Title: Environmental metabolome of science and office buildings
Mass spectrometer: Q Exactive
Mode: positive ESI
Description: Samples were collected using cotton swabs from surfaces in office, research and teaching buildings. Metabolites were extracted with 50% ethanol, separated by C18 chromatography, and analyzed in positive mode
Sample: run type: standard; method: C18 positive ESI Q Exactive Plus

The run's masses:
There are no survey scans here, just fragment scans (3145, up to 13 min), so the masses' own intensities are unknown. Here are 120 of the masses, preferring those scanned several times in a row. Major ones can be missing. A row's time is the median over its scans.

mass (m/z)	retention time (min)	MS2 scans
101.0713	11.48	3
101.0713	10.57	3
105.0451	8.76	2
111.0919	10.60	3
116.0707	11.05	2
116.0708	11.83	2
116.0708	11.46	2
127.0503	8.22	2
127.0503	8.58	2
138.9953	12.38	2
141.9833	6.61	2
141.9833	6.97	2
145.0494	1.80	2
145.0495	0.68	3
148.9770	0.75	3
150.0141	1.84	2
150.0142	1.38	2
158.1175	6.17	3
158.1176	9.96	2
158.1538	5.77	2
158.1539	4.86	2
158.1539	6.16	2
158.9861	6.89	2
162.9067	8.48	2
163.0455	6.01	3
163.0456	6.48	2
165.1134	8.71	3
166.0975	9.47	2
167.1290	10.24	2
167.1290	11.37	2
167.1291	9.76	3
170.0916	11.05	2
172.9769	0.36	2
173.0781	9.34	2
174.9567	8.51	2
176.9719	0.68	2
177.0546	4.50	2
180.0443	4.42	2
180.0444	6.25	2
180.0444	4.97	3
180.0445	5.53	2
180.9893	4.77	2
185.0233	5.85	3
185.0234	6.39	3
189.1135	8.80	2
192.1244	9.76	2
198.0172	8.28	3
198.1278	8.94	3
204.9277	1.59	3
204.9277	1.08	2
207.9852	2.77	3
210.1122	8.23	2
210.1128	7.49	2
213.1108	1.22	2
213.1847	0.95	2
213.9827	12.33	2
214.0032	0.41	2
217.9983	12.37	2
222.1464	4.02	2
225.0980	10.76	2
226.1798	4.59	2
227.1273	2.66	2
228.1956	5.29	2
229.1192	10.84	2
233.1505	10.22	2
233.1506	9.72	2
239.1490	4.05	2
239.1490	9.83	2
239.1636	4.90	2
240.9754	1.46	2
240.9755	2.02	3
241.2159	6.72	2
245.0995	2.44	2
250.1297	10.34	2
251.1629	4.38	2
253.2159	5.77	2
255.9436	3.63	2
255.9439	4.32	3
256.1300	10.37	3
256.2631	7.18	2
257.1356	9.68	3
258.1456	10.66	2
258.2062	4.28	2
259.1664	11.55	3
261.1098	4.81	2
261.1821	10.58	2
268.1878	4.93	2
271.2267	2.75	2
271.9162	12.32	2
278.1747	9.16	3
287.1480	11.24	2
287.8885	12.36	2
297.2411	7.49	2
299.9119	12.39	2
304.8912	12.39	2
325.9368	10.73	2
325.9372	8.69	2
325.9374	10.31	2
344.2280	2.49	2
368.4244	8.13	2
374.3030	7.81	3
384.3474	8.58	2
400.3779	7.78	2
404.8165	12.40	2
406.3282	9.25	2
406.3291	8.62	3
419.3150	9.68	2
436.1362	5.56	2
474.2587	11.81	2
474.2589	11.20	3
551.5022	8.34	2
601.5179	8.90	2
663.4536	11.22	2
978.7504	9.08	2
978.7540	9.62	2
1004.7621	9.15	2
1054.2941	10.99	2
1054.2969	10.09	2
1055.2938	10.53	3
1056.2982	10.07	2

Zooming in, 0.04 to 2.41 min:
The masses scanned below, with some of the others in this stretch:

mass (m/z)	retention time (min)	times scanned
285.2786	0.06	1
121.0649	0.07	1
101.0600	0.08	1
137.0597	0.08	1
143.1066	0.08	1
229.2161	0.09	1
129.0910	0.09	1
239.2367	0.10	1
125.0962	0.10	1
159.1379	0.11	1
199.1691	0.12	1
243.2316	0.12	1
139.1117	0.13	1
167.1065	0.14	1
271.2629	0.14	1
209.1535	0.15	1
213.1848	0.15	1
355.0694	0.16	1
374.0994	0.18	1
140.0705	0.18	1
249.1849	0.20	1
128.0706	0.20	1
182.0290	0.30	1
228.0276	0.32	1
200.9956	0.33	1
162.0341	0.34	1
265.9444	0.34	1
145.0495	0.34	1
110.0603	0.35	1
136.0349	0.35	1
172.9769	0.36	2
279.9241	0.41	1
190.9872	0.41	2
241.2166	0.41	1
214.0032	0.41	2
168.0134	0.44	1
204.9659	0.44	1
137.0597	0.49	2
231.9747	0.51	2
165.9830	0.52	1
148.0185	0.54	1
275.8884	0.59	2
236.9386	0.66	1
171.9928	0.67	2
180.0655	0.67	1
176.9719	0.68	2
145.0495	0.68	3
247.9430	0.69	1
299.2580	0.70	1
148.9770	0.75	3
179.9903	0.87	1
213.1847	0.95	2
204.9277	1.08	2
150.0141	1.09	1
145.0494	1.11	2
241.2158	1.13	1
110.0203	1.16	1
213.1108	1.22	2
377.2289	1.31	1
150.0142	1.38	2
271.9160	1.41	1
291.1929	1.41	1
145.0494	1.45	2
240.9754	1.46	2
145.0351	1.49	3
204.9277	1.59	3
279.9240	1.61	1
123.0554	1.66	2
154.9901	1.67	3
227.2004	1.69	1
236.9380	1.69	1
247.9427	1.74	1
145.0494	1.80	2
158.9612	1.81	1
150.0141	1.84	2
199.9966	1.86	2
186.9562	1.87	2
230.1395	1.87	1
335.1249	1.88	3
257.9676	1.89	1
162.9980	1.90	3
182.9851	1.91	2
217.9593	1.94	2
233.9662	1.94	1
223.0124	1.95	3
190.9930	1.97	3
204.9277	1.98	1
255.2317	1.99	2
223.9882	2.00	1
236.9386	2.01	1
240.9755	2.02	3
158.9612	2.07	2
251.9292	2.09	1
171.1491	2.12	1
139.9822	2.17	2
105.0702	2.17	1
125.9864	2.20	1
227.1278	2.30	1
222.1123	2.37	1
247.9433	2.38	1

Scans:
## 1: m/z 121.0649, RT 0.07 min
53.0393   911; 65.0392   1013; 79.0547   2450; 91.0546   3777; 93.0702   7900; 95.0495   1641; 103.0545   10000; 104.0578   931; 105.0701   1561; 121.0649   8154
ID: Composition C8H9O+; not identified further. Estimated probability 1.00.
Peak assignments: 121.0649 = C8H9O+ precursor; 103.0545 = C8H7+ (loss of H2O); 95.0495 = C6H7O+ (loss of C2H2); 93.0702 = C7H9+ (loss of CO); 91.0546 = C7H7+ (loss of CH2O); 79.0547 = C6H7+ (loss of C2H2O); 65.0392 = C5H5+ (loss of C3H4O); 53.0393 = C4H5+ (loss of C4H4O)

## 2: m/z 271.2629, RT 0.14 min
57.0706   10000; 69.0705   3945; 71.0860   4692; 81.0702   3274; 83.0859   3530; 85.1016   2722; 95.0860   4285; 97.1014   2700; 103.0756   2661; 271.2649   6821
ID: C17H35O2+; most likely C17H34O2 as [M+H]+. No structure assigned. Estimated probability 0.95.
Structure candidates for C17H34O2 [M+H]+, most likely first: 0.37 Methyl hexadecanoate, CCCCCCCCCCCCCCCC(=O)OC; 0.63 not listed
Peak assignments: 271.2649 = C17H35O2+ precursor; 103.0756 = C5H11O2+ (loss of C12H24); 97.1014 = C7H13+ (loss of C10H22O2); 95.0860 = C7H11+; 85.1016 = C6H13+ (loss of C11H22O2); 83.0859 = C6H11+ (loss of C11H24O2); 81.0702 = C6H9+; 71.0860 = C5H11+; 69.0705 = C5H9+; 57.0706 = C4H9+

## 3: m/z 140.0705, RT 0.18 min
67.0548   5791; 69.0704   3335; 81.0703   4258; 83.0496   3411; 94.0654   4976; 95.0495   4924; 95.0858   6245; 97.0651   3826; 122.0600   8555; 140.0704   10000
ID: Composition C7H10NO2+; not identified further. Estimated probability 0.98.
Peak assignments: 140.0704 = C7H10NO2+ precursor; 122.0600 = C7H8NO+ (loss of H2O); 97.0651 = C6H9O+ (loss of HNCO); 95.0495 = C6H7O+ (loss of CH3NO); 94.0654 = C6H8N+ (loss of CH2O2); 83.0496 = C5H7O+ (loss of C2H3NO); 81.0703 = C6H9+ (loss of CHNO2); 69.0704 = C5H9+ (loss of C2HNO2); 67.0548 = C5H7+ (loss of C2H3NO2)

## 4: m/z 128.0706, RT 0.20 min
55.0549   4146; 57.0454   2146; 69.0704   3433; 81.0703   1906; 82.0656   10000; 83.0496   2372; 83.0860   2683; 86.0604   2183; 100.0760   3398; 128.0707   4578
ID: Composition C6H10NO2+; not identified further. Estimated probability 1.00.
Peak assignments: 128.0707 = C6H10NO2+ precursor; 100.0760 = C5H10NO+ (loss of CO); 86.0604 = C4H8NO+ (loss of C2H2O); 83.0496 = C5H7O+ (loss of CH3NO); 82.0656 = C5H8N+ (loss of CH2O2); 69.0704 = C5H9+ (loss of CHNO2); 55.0549 = C4H7+ (loss of C2H3NO2)

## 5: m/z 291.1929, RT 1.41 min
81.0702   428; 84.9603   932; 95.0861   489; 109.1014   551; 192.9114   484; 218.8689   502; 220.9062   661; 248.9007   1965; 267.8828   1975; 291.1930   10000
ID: Composition C16H28NaO3+; not identified further. Another ion of the same compound would help confirm this.

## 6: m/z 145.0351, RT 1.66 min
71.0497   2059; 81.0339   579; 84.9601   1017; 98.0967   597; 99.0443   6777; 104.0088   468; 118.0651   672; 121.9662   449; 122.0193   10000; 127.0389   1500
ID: Not annotated.

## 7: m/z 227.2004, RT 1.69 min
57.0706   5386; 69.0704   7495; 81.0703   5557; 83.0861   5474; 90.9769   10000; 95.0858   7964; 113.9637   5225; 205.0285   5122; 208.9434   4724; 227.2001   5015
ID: Small ions: 95.0858 C7H11+, 83.0861 C6H11+, 81.0703 C6H9+, 69.0704 C5H9+.

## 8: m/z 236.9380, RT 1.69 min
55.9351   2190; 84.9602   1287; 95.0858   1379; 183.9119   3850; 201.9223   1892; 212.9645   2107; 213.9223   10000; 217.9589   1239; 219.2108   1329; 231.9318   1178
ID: Reads as inorganic or metal-containing ion. A better scan would help confirm this. Estimated probability 0.78.

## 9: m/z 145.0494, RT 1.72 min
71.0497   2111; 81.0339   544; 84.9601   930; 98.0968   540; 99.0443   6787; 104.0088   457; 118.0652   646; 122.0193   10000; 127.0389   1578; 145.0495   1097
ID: Composition C6H9O4+; not identified further. Estimated probability 0.99.
Peak assignments: 145.0495 = C6H9O4+ precursor; 127.0389 = C6H7O3+ (loss of H2O); 99.0443 = C5H7O2+ (loss of CH2O2); 81.0339 = C5H5O+ (loss of CH2O2 + H2O); 71.0497 = C4H7O+ (loss of C2H2O3)

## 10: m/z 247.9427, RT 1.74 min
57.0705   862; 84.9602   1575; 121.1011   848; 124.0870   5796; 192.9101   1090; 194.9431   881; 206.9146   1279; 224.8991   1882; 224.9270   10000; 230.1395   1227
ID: Reads as inorganic or metal-containing ion. Estimated probability 0.80.

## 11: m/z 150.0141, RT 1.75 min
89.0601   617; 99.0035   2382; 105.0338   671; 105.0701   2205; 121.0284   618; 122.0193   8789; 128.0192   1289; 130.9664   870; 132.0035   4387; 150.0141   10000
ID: Precursor loses H2O to 132.0035, CO to 122.0193.

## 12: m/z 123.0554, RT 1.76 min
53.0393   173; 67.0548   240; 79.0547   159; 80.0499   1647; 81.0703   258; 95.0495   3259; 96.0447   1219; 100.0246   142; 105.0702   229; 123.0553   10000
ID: Composition C6H7N2O+; not identified further.

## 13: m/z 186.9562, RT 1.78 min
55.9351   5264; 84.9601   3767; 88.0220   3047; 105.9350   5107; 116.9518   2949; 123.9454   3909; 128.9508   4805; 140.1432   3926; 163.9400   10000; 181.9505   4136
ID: Reads as inorganic or metal-containing ion. Estimated probability 0.80.

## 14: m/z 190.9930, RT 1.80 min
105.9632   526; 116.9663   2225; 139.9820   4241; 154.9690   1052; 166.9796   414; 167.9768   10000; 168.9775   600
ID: Reads as inorganic or metal-containing ion. Estimated probability 0.80.

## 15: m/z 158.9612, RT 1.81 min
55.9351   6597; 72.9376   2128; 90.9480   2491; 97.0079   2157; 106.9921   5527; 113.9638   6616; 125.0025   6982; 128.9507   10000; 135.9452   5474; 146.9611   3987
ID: Reads as inorganic or metal-containing ion. Estimated probability 0.80.

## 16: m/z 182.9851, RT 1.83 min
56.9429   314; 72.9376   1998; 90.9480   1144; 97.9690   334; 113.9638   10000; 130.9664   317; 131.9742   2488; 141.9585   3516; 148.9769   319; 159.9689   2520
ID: Reads as inorganic or metal-containing ion. Estimated probability 0.80.

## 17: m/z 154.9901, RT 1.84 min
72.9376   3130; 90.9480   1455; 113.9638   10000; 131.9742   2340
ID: Reads as inorganic or metal-containing ion. Estimated probability 0.80.

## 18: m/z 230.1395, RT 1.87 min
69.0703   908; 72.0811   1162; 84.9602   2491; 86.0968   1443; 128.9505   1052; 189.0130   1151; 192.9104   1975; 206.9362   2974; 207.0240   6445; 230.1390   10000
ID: Tentative composition C11H20NO4+. A better scan would help confirm this.

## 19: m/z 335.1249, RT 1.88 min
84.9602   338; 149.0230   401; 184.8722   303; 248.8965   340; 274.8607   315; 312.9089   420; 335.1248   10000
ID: Tentative composition C19H20NaO4+. A better scan would help confirm this.

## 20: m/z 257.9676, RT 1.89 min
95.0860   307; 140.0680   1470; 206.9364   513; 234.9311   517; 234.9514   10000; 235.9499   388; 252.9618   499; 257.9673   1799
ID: Reads as inorganic or metal-containing ion. Estimated probability 0.80.

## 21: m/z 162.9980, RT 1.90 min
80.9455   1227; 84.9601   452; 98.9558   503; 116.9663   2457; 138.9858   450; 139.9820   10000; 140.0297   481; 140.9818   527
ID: Reads as inorganic or metal-containing ion. Estimated probability 0.80.

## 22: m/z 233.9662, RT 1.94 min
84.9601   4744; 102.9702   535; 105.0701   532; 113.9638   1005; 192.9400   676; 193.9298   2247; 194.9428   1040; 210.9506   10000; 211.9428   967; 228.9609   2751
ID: Reads as inorganic or metal-containing ion. Estimated probability 0.80.

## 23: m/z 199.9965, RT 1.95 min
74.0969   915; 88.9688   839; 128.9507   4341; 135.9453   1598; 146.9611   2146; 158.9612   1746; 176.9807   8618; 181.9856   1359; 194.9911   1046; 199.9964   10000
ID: Reads as inorganic or metal-containing ion. Estimated probability 0.80.

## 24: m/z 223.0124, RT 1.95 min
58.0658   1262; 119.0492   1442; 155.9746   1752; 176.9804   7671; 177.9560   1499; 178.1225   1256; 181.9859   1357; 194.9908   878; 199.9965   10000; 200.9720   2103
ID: Precursor loses C2H7N to 177.9560.

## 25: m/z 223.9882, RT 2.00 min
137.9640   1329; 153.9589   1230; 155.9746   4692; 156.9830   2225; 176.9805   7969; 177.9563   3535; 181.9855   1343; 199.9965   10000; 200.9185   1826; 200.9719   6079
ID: Reads as inorganic or metal-containing ion. Estimated probability 0.80.

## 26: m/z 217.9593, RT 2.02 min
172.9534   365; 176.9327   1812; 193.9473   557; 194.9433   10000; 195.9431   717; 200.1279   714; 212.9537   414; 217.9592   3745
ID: Reads as inorganic or metal-containing ion. Estimated probability 0.80.

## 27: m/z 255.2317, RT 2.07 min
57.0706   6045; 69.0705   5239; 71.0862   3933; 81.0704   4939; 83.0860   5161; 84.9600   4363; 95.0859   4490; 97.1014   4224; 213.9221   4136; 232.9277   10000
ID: Composition C16H31O2+; not identified further. Estimated probability 1.00.
Peak assignments: 97.1014 = C7H13+ (loss of C9H18O2); 95.0859 = C7H11+ (loss of C9H20O2); 83.0860 = C6H11+ (loss of C10H20O2); 81.0704 = C6H9+ (loss of C10H22O2); 71.0862 = C5H11+ (loss of C11H20O2); 69.0705 = C5H9+ (loss of C11H22O2); 57.0706 = C4H9+ (loss of C12H22O2)

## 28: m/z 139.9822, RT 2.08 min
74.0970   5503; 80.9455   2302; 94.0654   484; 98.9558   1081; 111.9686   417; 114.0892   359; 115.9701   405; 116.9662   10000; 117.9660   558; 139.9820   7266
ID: Reads as inorganic or metal-containing ion. A better scan would help confirm this. Estimated probability 0.78.

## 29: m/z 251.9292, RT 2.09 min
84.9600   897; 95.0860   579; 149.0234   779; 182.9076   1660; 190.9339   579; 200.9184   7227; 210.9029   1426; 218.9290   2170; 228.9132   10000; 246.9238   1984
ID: Reads as inorganic or metal-containing ion. Estimated probability 0.80.

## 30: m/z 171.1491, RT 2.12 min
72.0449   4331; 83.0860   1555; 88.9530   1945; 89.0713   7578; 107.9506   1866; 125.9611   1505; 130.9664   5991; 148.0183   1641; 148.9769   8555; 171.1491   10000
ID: Tentative composition C9H19N2O+.

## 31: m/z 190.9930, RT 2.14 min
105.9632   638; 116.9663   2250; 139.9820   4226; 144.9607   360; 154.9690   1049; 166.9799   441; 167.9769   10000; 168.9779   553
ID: Reads as inorganic or metal-containing ion. Estimated probability 0.80.

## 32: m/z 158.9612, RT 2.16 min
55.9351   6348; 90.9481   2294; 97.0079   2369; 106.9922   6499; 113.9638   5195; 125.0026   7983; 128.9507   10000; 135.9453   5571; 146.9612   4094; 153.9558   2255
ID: Reads as inorganic or metal-containing ion. Estimated probability 0.80.

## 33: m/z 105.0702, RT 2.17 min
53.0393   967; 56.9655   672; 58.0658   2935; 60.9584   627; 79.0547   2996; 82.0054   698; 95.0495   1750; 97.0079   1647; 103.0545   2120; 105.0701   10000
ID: Small ions: 103.0545 C8H7+, 79.0547 C6H7+.

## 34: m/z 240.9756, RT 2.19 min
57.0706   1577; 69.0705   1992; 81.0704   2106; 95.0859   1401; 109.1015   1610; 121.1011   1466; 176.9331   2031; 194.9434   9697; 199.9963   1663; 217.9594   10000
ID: No annotation.

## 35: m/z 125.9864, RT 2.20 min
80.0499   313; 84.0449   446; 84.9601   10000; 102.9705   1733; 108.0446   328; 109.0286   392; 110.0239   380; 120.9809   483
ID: Likely calcium adduct ion: CaC3H4NO2+. Estimated probability 0.65.

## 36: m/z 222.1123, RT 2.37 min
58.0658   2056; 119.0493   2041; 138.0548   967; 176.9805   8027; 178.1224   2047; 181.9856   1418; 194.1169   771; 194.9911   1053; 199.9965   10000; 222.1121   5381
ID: Tentative composition C12H16NO3+. This spectrum alone may not be enough to confirm it. Much of the strong signal is not assigned to this ion.

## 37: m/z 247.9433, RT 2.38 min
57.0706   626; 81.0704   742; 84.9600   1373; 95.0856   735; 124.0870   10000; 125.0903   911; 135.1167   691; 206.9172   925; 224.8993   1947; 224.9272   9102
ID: Reads as inorganic or metal-containing ion. Estimated probability 0.80.

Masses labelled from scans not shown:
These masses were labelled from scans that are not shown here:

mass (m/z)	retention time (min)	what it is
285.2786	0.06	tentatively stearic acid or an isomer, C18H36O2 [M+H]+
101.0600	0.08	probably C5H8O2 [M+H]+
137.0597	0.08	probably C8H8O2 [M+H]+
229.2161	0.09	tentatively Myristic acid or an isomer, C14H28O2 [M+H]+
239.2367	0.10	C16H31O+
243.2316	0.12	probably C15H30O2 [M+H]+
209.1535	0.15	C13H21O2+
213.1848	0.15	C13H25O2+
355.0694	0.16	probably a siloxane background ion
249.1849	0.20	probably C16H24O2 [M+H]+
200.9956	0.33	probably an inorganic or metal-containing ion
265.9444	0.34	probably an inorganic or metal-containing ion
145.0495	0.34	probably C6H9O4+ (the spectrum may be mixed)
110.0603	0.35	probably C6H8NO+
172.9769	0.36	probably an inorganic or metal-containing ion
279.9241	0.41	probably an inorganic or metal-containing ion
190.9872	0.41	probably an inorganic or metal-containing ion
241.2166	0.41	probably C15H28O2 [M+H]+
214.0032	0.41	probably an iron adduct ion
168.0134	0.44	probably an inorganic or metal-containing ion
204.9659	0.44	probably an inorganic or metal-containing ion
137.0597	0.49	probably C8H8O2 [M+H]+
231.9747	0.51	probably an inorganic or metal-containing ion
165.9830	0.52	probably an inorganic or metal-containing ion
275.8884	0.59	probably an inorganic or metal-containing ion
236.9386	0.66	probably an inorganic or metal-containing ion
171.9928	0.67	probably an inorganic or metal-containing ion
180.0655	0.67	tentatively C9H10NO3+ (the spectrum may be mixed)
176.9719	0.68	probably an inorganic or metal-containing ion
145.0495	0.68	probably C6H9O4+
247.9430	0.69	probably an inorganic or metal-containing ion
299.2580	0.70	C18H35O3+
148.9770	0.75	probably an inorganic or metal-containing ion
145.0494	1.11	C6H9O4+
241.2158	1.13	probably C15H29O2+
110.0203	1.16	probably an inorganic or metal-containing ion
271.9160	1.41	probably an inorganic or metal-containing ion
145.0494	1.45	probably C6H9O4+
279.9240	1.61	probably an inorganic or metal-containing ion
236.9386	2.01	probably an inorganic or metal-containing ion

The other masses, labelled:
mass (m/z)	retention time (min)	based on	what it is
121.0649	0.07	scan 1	C8H9O+
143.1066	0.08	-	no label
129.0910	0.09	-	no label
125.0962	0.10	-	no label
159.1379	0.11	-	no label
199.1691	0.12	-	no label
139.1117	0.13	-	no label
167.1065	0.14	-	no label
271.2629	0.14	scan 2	probably C17H34O2 [M+H]+
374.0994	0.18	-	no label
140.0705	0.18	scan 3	C7H10NO2+
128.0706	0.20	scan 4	C6H10NO2+
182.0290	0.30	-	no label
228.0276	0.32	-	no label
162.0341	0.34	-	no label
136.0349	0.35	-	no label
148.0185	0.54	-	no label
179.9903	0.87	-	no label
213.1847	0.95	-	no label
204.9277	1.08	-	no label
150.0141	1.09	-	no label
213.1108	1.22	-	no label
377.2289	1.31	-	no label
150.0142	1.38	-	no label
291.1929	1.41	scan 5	probably C16H28NaO3+
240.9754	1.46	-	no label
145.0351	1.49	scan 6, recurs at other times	no label (perhaps background, or a peak's tail)
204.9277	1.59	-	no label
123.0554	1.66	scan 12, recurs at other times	probably C6H7N2O+ (perhaps background, or a peak's tail)
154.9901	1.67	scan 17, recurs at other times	probably an inorganic or metal-containing ion (perhaps background, or a peak's tail)
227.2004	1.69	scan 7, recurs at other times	no label (perhaps background, or a peak's tail)
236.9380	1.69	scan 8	probably an inorganic or metal-containing ion
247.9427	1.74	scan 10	probably an inorganic or metal-containing ion
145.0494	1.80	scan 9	C6H9O4+
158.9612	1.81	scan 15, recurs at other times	probably an inorganic or metal-containing ion (perhaps background, or a peak's tail)
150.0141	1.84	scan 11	no label
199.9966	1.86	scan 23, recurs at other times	probably an inorganic or metal-containing ion (perhaps background, or a peak's tail)
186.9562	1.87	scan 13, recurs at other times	probably an inorganic or metal-containing ion (perhaps background, or a peak's tail)
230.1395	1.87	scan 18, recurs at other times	tentatively C11H20NO4+ (perhaps background, or a peak's tail)
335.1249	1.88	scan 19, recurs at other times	tentatively C19H20NaO4+ (perhaps background, or a peak's tail)
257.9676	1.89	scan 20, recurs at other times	probably an inorganic or metal-containing ion (perhaps background, or a peak's tail)
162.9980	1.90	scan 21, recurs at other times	probably an inorganic or metal-containing ion (perhaps background, or a peak's tail)
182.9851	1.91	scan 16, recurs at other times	probably an inorganic or metal-containing ion (perhaps background, or a peak's tail)
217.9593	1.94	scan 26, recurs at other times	probably an inorganic or metal-containing ion (perhaps background, or a peak's tail)
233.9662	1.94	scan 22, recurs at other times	probably an inorganic or metal-containing ion (perhaps background, or a peak's tail)
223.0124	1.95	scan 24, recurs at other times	no label (perhaps background, or a peak's tail)
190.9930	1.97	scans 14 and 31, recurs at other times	probably an inorganic or metal-containing ion (perhaps background, or a peak's tail)
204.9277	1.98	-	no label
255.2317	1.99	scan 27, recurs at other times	C16H31O2+ (perhaps background, or a peak's tail)
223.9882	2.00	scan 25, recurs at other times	probably an inorganic or metal-containing ion (perhaps background, or a peak's tail)
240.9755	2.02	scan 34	no label
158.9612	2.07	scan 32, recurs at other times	probably an inorganic or metal-containing ion (perhaps background, or a peak's tail)
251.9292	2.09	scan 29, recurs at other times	probably an inorganic or metal-containing ion (perhaps background, or a peak's tail)
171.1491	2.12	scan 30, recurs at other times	tentatively C9H19N2O+ (perhaps background, or a peak's tail)
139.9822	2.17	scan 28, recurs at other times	probably an inorganic or metal-containing ion (perhaps background, or a peak's tail)
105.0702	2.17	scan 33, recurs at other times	no label (perhaps background, or a peak's tail)
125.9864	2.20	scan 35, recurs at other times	probably a calcium adduct ion (perhaps background, or a peak's tail)
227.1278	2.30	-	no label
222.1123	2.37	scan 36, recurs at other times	tentatively C12H16NO3+ (the spectrum may be mixed) (perhaps background, or a peak's tail)
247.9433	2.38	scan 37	probably an inorganic or metal-containing ion